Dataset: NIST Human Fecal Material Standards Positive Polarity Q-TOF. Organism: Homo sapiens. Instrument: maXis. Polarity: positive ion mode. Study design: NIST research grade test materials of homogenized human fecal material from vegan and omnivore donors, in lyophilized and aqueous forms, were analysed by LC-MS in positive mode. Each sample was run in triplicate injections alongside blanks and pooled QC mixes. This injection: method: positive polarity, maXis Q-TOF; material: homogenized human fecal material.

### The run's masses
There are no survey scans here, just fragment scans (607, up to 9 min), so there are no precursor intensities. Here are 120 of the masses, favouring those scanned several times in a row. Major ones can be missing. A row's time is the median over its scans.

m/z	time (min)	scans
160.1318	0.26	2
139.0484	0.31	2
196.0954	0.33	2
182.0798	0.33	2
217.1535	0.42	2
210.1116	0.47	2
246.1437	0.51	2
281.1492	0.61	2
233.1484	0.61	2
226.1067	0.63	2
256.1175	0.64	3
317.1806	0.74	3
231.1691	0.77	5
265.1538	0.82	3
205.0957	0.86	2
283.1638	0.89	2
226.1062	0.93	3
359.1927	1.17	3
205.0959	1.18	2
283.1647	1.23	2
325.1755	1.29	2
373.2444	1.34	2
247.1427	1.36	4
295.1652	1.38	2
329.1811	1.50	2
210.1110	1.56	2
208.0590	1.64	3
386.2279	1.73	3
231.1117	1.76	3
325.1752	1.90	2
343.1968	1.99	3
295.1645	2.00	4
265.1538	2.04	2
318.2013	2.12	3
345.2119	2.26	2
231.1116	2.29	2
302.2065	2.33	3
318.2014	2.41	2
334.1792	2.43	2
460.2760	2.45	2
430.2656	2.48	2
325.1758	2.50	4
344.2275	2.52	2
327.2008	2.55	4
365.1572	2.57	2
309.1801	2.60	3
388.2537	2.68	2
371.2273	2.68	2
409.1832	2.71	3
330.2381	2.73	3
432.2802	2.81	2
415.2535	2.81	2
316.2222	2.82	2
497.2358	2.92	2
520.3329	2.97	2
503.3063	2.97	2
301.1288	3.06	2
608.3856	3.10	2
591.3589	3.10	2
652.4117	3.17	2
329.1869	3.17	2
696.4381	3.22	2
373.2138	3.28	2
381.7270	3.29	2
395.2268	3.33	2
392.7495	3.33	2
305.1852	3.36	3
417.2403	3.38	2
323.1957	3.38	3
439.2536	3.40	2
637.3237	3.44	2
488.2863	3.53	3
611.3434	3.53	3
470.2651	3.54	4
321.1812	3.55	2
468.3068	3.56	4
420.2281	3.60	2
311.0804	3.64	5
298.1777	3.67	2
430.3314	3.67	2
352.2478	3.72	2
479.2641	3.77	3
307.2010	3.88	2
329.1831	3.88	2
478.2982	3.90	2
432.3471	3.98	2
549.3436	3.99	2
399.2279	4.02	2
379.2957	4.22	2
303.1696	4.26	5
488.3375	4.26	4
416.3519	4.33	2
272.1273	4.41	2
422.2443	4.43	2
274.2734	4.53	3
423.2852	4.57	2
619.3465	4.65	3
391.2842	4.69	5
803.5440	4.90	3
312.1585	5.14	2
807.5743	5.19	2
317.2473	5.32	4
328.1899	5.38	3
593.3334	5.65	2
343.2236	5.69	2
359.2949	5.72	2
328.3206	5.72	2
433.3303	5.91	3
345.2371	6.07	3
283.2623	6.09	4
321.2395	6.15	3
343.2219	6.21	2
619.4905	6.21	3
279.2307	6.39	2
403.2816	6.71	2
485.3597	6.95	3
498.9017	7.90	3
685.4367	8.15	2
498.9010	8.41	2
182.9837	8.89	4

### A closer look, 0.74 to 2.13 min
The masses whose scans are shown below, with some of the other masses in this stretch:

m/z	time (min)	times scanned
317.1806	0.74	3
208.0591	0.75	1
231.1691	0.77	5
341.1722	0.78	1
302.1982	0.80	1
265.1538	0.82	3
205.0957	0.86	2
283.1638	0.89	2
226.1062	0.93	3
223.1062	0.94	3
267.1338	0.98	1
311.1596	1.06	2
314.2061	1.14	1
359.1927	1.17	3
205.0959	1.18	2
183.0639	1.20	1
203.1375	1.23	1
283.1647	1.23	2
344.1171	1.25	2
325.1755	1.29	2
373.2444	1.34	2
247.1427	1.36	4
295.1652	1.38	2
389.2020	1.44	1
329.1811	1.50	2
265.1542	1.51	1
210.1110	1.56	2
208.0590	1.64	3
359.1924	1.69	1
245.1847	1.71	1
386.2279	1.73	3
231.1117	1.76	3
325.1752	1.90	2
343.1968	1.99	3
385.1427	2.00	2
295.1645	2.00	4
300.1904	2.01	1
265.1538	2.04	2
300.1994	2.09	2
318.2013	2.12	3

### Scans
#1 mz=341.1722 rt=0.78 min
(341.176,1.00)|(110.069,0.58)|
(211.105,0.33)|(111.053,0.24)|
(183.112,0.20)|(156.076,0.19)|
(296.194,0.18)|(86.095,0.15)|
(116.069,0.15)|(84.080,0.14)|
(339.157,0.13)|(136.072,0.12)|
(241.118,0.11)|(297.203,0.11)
By mass alone: 116.069 C5H10NO2+, 86.095 C5H12N+, 84.080 C5H10N+. Possible markers: 86.095 (leucine or isoleucine immonium), 84.080 (lysine or pipecolate immonium). Formula: undetermined. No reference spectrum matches.

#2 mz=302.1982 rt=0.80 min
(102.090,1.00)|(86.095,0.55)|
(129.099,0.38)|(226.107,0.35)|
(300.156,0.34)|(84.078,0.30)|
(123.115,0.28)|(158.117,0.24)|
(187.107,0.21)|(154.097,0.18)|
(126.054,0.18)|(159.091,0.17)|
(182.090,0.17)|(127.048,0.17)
By mass alone: 86.095 C5H12N+, 84.078 C5H10N+. Possible markers: 86.095 (leucine or isoleucine immonium), 84.078 (lysine or pipecolate immonium). Formula: undetermined. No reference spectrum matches.

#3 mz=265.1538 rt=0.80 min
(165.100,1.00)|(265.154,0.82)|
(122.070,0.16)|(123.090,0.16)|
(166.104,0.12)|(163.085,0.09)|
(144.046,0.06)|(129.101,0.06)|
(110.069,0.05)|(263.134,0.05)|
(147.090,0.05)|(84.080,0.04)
Ranked ion formulas (unconfirmed): C14H21N2O3+ 0.37. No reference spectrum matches.

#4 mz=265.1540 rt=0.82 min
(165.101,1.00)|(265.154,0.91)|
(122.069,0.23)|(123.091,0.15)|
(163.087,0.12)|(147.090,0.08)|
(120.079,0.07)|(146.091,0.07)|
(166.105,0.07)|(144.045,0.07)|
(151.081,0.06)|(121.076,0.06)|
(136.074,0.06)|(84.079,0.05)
By mass alone: 84.079 C5H10N+. Ranked ion formulas (unconfirmed): C14H21N2O3+ 0.46. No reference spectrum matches.

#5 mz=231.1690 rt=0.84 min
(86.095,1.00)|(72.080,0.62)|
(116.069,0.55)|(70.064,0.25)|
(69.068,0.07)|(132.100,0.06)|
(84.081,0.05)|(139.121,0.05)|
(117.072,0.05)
[M+H]+ of C11H22N2O3; a weak lead is H-Ile-Val-OH, CCC(C)C(N)C(=O)NC(C(=O)O)C(C)C or something close to it.
Possible structures for C11H22N2O3 [M+H]+ (probability):
- H-Ile-Val-OH, CCC(C)C(N)C(=O)NC(C(=O)O)C(C)C: 11%
- Leucylvaline, CC(C)CC(N)C(=O)NC(C(=O)O)C(C)C: 9%
- none of these: 80%
Peak formulas, by exact mass:
- 69.068 C5H9+
- 70.064 C4H8N+
- 72.080 C4H10N+
- 84.081 C5H10N+
- 86.095 C5H12N+
- 116.069 C5H10NO2+
- 132.100 C6H14NO2+
- 139.121 C8H15N2+

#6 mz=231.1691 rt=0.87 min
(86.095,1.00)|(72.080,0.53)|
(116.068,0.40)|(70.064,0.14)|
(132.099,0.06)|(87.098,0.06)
[M+H]+ of C11H22N2O3; a weak lead is H-Ile-Val-OH, CCC(C)C(N)C(=O)NC(C(=O)O)C(C)C or something close to it. Likely class: Carboxylic acids and derivatives.
Possible structures for C11H22N2O3 [M+H]+ (probability):
- H-Ile-Val-OH, CCC(C)C(N)C(=O)NC(C(=O)O)C(C)C: 11%
- Leucylvaline, CC(C)CC(N)C(=O)NC(C(=O)O)C(C)C: 9%
- none of these: 80%
Peak formulas, by exact mass:
- 70.064 C4H8N+
- 72.080 C4H10N+
- 86.095 C5H12N+
- 116.068 C5H10NO2+
- 132.099 C6H14NO2+

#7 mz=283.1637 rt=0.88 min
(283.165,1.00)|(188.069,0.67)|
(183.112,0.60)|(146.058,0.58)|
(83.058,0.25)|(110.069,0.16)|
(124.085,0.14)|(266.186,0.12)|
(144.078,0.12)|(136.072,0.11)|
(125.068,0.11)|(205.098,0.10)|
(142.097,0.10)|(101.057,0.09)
Best ion formula, uncertain: C14H23N2O4+. A better scan would help confirm this.
Peak formulas, by exact mass:
- 83.058 C4H7N2+
- 101.057 C5H9O2+
- 125.068 C6H9N2O+
- 144.078 C10H10N+
- 146.058 C9H8NO+
- 183.112 C9H15N2O2+
- 188.069 C11H10NO2+
- 283.165 precursor

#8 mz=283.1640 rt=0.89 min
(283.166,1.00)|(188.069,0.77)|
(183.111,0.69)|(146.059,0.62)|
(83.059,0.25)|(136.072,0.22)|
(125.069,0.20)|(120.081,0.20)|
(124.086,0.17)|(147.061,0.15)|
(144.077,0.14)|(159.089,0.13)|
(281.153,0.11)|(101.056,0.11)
Ranked ion formulas (unconfirmed): C14H23N2O4+ 0.29. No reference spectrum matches.

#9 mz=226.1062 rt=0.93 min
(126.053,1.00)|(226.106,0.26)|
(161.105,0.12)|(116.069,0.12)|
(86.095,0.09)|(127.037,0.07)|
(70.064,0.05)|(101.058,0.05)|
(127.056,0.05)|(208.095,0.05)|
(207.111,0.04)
Likely formula C11H15NO4 ([M+H]+, ion C11H16NO4+). A better scan would help confirm this.
Possible structures for C11H15NO4 [M+H]+ (probability):
- 5-(3-hydroxy-2-methyl-4-oxo-1-pyridinyl)pentanoic acid, Cc1c(O)c(=O)ccn1CCCCC(=O)O: 20%
- none of these: 80%
Peak formulas, by exact mass:
- 70.064 C4H8N+
- 86.095 C5H12N+
- 101.058 C5H9O2+
- 116.069 C5H10NO2+
- 126.053 C6H8NO2+
- 127.037 C6H7O3+
- 208.095 C11H14NO3+
- 226.106 precursor

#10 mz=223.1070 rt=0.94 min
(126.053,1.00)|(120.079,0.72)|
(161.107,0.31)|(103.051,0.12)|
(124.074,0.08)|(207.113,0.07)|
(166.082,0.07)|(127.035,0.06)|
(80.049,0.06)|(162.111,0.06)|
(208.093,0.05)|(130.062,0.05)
Likely formula C11H14N2O3 ([M+H]+, ion C11H15N2O3+). Likely class: Carboxylic acids and derivatives.
Possible structures for C11H14N2O3 [M+H]+ (probability):
- Glycyl-phenylalanine, NCC(=O)NC(Cc1ccccc1)C(=O)O: 43%
- none of these: 57%
Peak formulas, by exact mass:
- 80.049 C5H6N+
- 120.079 C8H10N+
- 124.074 C7H10NO+
- 126.053 C6H8NO2+
- 161.107 C10H13N2+

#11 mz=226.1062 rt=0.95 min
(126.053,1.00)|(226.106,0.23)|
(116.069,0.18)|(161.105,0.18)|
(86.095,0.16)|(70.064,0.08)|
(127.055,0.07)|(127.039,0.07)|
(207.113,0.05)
Likely formula C11H15NO4 ([M+H]+, ion C11H16NO4+). A better scan would help confirm this.
Peak formulas, by exact mass:
- 70.064 C4H8N+
- 86.095 C5H12N+
- 116.069 C5H10NO2+
- 126.053 C6H8NO2+
- 127.039 C6H7O3+
- 226.106 precursor

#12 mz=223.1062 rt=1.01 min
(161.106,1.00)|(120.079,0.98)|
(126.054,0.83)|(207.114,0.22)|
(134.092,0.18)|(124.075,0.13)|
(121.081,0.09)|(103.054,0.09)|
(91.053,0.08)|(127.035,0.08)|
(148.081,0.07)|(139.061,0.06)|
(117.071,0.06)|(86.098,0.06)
Likely formula C11H14N2O3 ([M+H]+, ion C11H15N2O3+). Likely class: Carboxylic acids and derivatives.
Possible structures for C11H14N2O3 [M+H]+ (probability):
- Glycyl-phenylalanine, NCC(=O)NC(Cc1ccccc1)C(=O)O: 41%
- none of these: 59%
Peak formulas, by exact mass:
- 91.053 C7H7+
- 103.054 C8H7+
- 120.079 C8H10N+
- 124.075 C7H10NO+
- 126.054 C6H8NO2+
- 161.106 C10H13N2+

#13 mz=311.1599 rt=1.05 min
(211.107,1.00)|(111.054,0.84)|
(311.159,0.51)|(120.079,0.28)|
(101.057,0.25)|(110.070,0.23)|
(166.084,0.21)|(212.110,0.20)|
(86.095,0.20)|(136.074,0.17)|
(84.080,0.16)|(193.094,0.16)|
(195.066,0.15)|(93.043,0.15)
Best ion formula, uncertain: C15H23N2O5+. The call may need more than this one scan.
Peak formulas, by exact mass:
- 84.080 C5H10N+
- 86.095 C5H12N+
- 93.043 C5H5N2+
- 101.057 C5H9O2+
- 111.054 C5H7N2O+
- 120.079 C8H10N+
- 136.074 C8H10NO+
- 166.084 C9H12NO2+
- 193.094 C10H13N2O2+
- 211.107 C10H15N2O3+
- 311.159 precursor

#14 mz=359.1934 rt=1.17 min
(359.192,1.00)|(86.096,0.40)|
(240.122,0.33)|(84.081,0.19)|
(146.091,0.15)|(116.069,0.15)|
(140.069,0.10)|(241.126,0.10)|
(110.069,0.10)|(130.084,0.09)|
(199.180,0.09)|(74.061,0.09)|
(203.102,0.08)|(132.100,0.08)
By mass alone: 116.069 C5H10NO2+, 86.096 C5H12N+, 84.081 C5H10N+. Possible markers: 86.096 (leucine or isoleucine immonium), 84.081 (lysine or pipecolate immonium). Ranked ion formulas (unconfirmed): C20H27N2O4+ 0.34. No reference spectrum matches.

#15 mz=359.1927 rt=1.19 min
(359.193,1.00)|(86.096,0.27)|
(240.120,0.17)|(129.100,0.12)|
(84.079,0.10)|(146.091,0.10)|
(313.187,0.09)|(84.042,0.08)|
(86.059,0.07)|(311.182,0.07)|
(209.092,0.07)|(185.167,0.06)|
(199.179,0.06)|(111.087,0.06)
Precursor loses CH2O2 to 313.187. By mass alone: 86.096 C5H12N+, 86.059 C4H8NO+, 84.079 C5H10N+. Possible markers: 86.096 (leucine or isoleucine immonium), 84.079 (lysine or pipecolate immonium). Ranked ion formulas (unconfirmed): C15H27N4O6+ 0.09. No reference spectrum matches.

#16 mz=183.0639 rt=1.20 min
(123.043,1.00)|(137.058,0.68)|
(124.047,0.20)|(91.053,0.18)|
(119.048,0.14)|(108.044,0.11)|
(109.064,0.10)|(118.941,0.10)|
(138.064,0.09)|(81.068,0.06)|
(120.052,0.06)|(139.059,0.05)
Likely formula C9H10O4 ([M+H]+, ion C9H11O4+). Likely class: Phenylpropanoic acids.
Possible structures for C9H10O4 [M+H]+ (probability):
- 3,5-Dihydroxyphenylpropionoic acid, O=C(O)CCc1cc(O)cc(O)c1: 29%
- O=C(O)CCC1=CC(=O)C(O)C=C1 (in silico): 3%
- Hydroxyphenyllactic acid, O=C(O)C(O)Cc1ccc(O)cc1: 3%
- none of these: 65%
Peak formulas, by exact mass:
- 81.068 C6H9+
- 91.053 C7H7+
- 109.064 C7H9O+
- 119.048 C8H7O+
- 123.043 C7H7O2+
- 137.058 C8H9O2+

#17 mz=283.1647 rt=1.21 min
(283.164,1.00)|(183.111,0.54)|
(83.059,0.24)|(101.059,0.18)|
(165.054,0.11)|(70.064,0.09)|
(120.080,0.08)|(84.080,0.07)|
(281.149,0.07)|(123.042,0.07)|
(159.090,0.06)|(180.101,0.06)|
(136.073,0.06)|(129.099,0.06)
Best ion formula, uncertain: C14H23N2O4+. Another ion of the same compound would help confirm this.
Peak formulas, by exact mass:
- 70.064 C4H8N+
- 83.059 C4H7N2+
- 84.080 C5H10N+
- 101.059 C5H9O2+
- 120.080 C8H10N+
- 123.042 C7H7O2+
- 136.073 C8H10NO+
- 165.054 C9H9O3+
- 180.101 C10H14NO2+
- 183.111 C9H15N2O2+
- 283.164 precursor

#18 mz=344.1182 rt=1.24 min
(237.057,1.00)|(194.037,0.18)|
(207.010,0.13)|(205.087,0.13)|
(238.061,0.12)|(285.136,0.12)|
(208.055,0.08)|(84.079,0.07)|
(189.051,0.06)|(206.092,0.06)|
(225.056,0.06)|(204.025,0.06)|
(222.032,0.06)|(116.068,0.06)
Probably not a sample metabolite as such: calcium adduct ion, CaC17H22NO4+.

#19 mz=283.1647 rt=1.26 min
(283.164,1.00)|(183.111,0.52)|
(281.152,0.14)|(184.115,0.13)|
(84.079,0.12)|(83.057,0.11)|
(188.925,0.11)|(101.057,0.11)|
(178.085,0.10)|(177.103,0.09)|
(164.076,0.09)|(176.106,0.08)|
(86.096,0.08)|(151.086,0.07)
By mass alone: 86.096 C5H12N+, 84.079 C5H10N+. Possible markers: 84.079 (lysine or pipecolate immonium). Ranked ion formulas (unconfirmed): C14H23N2O4+ 0.19. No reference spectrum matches.

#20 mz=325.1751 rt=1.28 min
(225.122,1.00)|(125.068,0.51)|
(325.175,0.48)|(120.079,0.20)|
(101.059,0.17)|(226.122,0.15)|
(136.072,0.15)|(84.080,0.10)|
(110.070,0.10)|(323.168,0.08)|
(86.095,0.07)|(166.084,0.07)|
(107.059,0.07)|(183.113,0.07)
By mass alone: 86.095 C5H12N+, 84.080 C5H10N+. Ranked ion formulas (unconfirmed): C16H25N2O5+ 0.21. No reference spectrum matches.

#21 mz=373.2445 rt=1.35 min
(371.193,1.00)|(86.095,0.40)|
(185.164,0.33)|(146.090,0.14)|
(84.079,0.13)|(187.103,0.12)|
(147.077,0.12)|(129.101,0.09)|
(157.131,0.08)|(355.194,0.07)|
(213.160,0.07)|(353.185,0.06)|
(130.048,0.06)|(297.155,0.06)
Best ion formula, uncertain: C17H33N4O5+.

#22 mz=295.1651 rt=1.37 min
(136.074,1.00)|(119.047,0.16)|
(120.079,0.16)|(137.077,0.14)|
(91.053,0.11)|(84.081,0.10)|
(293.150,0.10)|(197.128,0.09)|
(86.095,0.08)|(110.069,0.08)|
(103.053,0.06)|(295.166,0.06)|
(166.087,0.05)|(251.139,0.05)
[M+H]+ of C15H22N2O4; a weak lead is H-Tyr-Leu-OH, CC(C)CC(NC(=O)C(N)Cc1ccc(O)cc1)C(=O)O or something close to it. Likely class: Carboxylic acids and derivatives.
Peak formulas, by exact mass:
- 84.081 C5H10N+
- 86.095 C5H12N+
- 91.053 C7H7+
- 103.053 C8H7+
- 119.047 C8H7O+
- 120.079 C8H10N+
- 136.074 C8H10NO+
- 197.128 C10H17N2O2+

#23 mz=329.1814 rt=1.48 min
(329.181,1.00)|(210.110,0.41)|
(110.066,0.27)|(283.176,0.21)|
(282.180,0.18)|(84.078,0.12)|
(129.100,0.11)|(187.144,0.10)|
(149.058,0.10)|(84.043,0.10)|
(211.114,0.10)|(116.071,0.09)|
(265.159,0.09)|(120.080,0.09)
Precursor loses CH2O2 to 283.176. By mass alone: 120.080 C8H10N+, 116.071 C5H10NO2+, 84.078 C5H10N+. Possible markers: 120.080 (phenylalanine immonium), 84.078 (lysine or pipecolate immonium). Formula: undetermined. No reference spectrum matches.

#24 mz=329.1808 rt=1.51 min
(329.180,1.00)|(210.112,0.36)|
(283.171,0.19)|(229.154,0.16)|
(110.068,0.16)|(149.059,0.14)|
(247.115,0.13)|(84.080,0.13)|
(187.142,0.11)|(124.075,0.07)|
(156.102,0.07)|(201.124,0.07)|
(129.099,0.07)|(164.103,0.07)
Best ion formula, uncertain: C14H25N4O5+. The call may need more than this one scan.
Possible structures for C14H24N4O5 [M+H]+ (probability):
- CC(C)C(NC(=O)CN)C(=O)NCC(=O)N1CCCC1C(=O)O (in silico): 11%
- none of these: 89%
Peak formulas, by exact mass:
- 84.080 C5H10N+
- 124.075 C7H10NO+
- 129.099 C6H13N2O+
- 149.059 C9H9O2+
- 187.142 C9H19N2O2+
- 210.112 C11H16NO3+
- 229.154 C11H21N2O3+
- 247.115 C12H15N4O2+
- 283.171 C13H23N4O3+
- 329.180 precursor

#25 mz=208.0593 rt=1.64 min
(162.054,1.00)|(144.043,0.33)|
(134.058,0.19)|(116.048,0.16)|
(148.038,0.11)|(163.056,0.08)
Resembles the [M+H]+ spectrum of 2-oxo-1,2,3,4-tetrahydroquinoline-4-carboxylic acid (O=C1CC(C(=O)O)c2ccccc2N1, m/z 192.0655); the precursor differs by +O. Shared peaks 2, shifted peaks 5. Formula C10H9NO4, [M+H]+. Most simply an extra oxygen (hydroxylated or oxidized form), position undetermined. Treat the relationship as a lead only.
Peak formulas, by exact mass:
- 134.058 C8H8NO+
- 144.043 C9H6NO+
- 148.038 C8H6NO2+
- 162.054 C9H8NO2+

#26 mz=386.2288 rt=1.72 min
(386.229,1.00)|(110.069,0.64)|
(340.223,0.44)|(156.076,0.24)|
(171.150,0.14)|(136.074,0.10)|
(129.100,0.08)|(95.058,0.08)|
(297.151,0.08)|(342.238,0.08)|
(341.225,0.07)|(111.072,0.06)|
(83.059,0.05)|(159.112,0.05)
Best ion formula, uncertain: C18H32N3O6+. A better scan would help confirm this.
Peak formulas, by exact mass:
- 83.059 C4H7N2+
- 110.069 C5H8N3+
- 129.100 C6H13N2O+
- 136.074 C8H10NO+
- 156.076 C6H10N3O2+
- 159.112 C7H15N2O2+
- 342.238 C17H32N3O4+
- 386.229 precursor

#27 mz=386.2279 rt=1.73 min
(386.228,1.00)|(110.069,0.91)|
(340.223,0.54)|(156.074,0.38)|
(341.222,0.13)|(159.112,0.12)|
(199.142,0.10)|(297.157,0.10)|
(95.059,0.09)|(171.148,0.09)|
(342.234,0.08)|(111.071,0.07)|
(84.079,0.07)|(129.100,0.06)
Best ion formula, uncertain: C18H32N3O6+. A better scan would help confirm this.
Peak formulas, by exact mass:
- 84.079 C5H10N+
- 95.059 C5H7N2+
- 110.069 C5H8N3+
- 129.100 C6H13N2O+
- 156.074 C6H10N3O2+
- 159.112 C7H15N2O2+
- 171.148 C9H19N2O+
- 199.142 C10H19N2O2+
- 297.157 C18H21N2O2+
- 342.234 C17H32N3O4+
- 386.228 precursor

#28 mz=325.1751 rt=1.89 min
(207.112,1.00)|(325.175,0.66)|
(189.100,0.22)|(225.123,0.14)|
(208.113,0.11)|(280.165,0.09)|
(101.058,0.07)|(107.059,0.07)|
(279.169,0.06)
Best ion formula, uncertain: C16H25N2O5+. A better scan would help confirm this.
Peak formulas, by exact mass:
- 101.058 C5H9O2+
- 107.059 C6H7N2+
- 189.100 C11H13N2O+
- 207.112 C11H15N2O2+
- 225.123 C11H17N2O3+
- 279.169 C15H23N2O3+
- 325.175 precursor

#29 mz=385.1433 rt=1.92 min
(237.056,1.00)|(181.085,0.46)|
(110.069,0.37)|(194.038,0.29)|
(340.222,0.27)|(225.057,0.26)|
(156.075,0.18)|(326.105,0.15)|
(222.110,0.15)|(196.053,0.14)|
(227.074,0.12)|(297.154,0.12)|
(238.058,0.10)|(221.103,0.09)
Best ion formula, uncertain: C17H25N2O6S+.
Peak formulas, by exact mass:
- 181.085 C10H13O3+
- 221.103 C15H13N2+
- 222.110 C12H16NO3+
- 225.057 C11H13O3S+
- 237.056 C12H13O3S+
- 326.105 C15H20NO5S+

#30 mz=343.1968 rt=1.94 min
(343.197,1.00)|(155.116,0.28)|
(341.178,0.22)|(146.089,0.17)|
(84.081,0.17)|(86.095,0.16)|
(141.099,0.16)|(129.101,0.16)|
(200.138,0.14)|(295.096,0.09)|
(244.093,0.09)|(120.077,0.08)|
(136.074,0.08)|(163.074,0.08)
Likely formula C15H26N4O5 ([M+H]+, ion C15H27N4O5+). A better scan would help confirm this.
Possible structures for C15H26N4O5 [M+H]+ (probability):
- Asn-Ile-Pro, CCC(C)C(NC(=O)C(N)CC(N)=O)C(=O)N1CCCC1C(=O)O: 13%
- Asn-Leu-Pro, CC(C)CC(NC(=O)C(N)CC(N)=O)C(=O)N1CCCC1C(=O)O: 3%
- none of these: 84%
Peak formulas, by exact mass:
- 84.081 C5H10N+
- 86.095 C5H12N+
- 129.101 C6H13N2O+
- 136.074 C8H10NO+
- 141.099 C7H13N2O+
- 155.116 C8H15N2O+
- 163.074 C10H11O2+
- 200.138 C9H18N3O2+
- 343.197 precursor

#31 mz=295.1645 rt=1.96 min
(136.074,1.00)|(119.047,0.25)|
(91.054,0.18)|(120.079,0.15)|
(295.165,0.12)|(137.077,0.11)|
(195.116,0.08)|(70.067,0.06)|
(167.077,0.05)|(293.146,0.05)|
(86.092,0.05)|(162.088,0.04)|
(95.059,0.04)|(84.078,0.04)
Likely H-Tyr-Leu-OH, CC(C)CC(NC(=O)C(N)Cc1ccc(O)cc1)C(=O)O or a close isomer (C15H22N2O4, [M+H]+). Likely class: Carboxylic acids and derivatives.
Possible structures for C15H22N2O4 [M+H]+ (probability):
- H-Tyr-Leu-OH, CC(C)CC(NC(=O)C(N)Cc1ccc(O)cc1)C(=O)O: 38%
- H-Tyr-Ile-OH, CCC(C)C(NC(=O)C(N)Cc1ccc(O)cc1)C(=O)O: 9%
- none of these: 53%
Peak formulas, by exact mass:
- 91.054 C7H7+
- 95.059 C5H7N2+
- 119.047 C8H7O+
- 120.079 C8H10N+
- 136.074 C8H10NO+
- 162.088 C10H12NO+
- 295.165 precursor

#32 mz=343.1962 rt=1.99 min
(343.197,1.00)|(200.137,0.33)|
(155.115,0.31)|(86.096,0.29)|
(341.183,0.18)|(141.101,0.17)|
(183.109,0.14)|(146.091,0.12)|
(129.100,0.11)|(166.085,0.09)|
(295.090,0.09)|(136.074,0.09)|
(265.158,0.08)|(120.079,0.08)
Likely formula C15H26N4O5 ([M+H]+, ion C15H27N4O5+). A better scan would help confirm this.
Possible structures for C15H26N4O5 [M+H]+ (probability):
- Asn-Ile-Pro, CCC(C)C(NC(=O)C(N)CC(N)=O)C(=O)N1CCCC1C(=O)O: 11%
- Asn-Leu-Pro, CC(C)CC(NC(=O)C(N)CC(N)=O)C(=O)N1CCCC1C(=O)O: 3%
- none of these: 86%
Peak formulas, by exact mass:
- 86.096 C5H12N+
- 120.079 C8H10N+
- 129.100 C6H13N2O+
- 136.074 C8H10NO+
- 141.101 C7H13N2O+
- 146.091 C5H12N3O2+
- 155.115 C8H15N2O+
- 166.085 C9H12NO2+
- 183.109 C4H15N4O4+
- 200.137 C9H18N3O2+
- 343.197 precursor

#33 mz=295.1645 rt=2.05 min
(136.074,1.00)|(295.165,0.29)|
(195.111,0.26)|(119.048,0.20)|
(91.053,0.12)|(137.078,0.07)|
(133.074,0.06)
Likely formula C15H22N2O4 ([M+H]+, ion C15H23N2O4+).
Possible structures for C15H22N2O4 [M+H]+ (probability):
- H-Tyr-Ile-OH, CCC(C)C(NC(=O)C(N)Cc1ccc(O)cc1)C(=O)O: 15%
- H-Tyr-Leu-OH, CC(C)CC(NC(=O)C(N)Cc1ccc(O)cc1)C(=O)O: 9%
- none of these: 76%
Peak formulas, by exact mass:
- 91.053 C7H7+
- 119.048 C8H7O+
- 133.074 C8H9N2+
- 136.074 C8H10NO+
- 195.111 C10H15N2O2+
- 295.165 precursor

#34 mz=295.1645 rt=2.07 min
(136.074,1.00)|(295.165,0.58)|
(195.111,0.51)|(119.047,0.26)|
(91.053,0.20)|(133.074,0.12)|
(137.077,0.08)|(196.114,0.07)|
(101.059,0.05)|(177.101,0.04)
Likely formula C15H22N2O4 ([M+H]+, ion C15H23N2O4+). Likely class: Carboxylic acids and derivatives.
Possible structures for C15H22N2O4 [M+H]+ (probability):
- H-Tyr-Ile-OH, CCC(C)C(NC(=O)C(N)Cc1ccc(O)cc1)C(=O)O: 15%
- H-Tyr-Leu-OH, CC(C)CC(NC(=O)C(N)Cc1ccc(O)cc1)C(=O)O: 9%
- none of these: 76%
Peak formulas, by exact mass:
- 91.053 C7H7+
- 101.059 C5H9O2+
- 119.047 C8H7O+
- 133.074 C8H9N2+
- 136.074 C8H10NO+
- 177.101 C10H13N2O+
- 195.111 C10H15N2O2+
- 295.165 precursor

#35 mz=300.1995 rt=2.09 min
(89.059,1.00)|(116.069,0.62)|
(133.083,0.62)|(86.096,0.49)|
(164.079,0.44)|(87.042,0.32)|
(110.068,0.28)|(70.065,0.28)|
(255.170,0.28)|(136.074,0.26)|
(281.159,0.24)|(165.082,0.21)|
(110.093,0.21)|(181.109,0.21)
By mass alone: 116.069 C5H10NO2+, 89.059 C4H9O2+, 87.042 C4H7O2+, 86.096 C5H12N+, 70.065 C4H8N+. Possible markers: 89.059 (polyethylene glycol unit), 86.096 (leucine or isoleucine immonium), 70.065 (proline immonium). Formula: undetermined. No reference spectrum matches.

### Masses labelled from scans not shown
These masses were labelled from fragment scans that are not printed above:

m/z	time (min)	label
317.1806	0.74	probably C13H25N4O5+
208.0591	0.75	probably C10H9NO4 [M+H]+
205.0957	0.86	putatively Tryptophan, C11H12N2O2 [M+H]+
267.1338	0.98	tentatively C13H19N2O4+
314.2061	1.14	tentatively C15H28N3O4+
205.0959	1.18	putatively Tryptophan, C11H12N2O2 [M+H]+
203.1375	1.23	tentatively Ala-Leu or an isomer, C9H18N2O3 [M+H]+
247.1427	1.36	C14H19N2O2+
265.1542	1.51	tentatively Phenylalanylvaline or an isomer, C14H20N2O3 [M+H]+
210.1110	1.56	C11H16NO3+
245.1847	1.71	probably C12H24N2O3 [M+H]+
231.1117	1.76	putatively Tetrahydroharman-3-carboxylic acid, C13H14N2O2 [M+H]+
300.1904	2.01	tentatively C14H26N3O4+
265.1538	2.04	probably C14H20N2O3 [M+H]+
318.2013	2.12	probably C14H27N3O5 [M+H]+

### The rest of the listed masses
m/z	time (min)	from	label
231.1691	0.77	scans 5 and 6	tentatively H-Ile-Val-OH or an isomer, C11H22N2O3 [M+H]+
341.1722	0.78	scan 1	unassigned
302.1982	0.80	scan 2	unassigned
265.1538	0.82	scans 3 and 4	unassigned
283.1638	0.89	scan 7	tentatively C14H23N2O4+
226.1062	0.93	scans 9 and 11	probably C11H15NO4 [M+H]+
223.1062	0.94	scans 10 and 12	probably C11H14N2O3 [M+H]+
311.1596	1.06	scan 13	tentatively C15H23N2O5+
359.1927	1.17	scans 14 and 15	unassigned
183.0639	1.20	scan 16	probably C9H10O4 [M+H]+
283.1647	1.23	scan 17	tentatively C14H23N2O4+
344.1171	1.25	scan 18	probably a calcium adduct ion
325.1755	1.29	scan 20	unassigned
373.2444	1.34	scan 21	tentatively C17H33N4O5+
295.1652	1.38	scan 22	tentatively H-Tyr-Leu-OH or an isomer, C15H22N2O4 [M+H]+
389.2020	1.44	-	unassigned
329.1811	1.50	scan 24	tentatively C14H25N4O5+
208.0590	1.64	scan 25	probably C10H9NO4 [M+H]+
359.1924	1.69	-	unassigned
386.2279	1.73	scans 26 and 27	tentatively C18H32N3O6+
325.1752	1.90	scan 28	tentatively C16H25N2O5+
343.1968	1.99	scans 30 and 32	probably C15H26N4O5 [M+H]+
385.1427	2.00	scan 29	tentatively C17H25N2O6S+
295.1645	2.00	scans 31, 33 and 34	likely H-Tyr-Leu-OH or an isomer, C15H22N2O4 [M+H]+
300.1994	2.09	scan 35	unassigned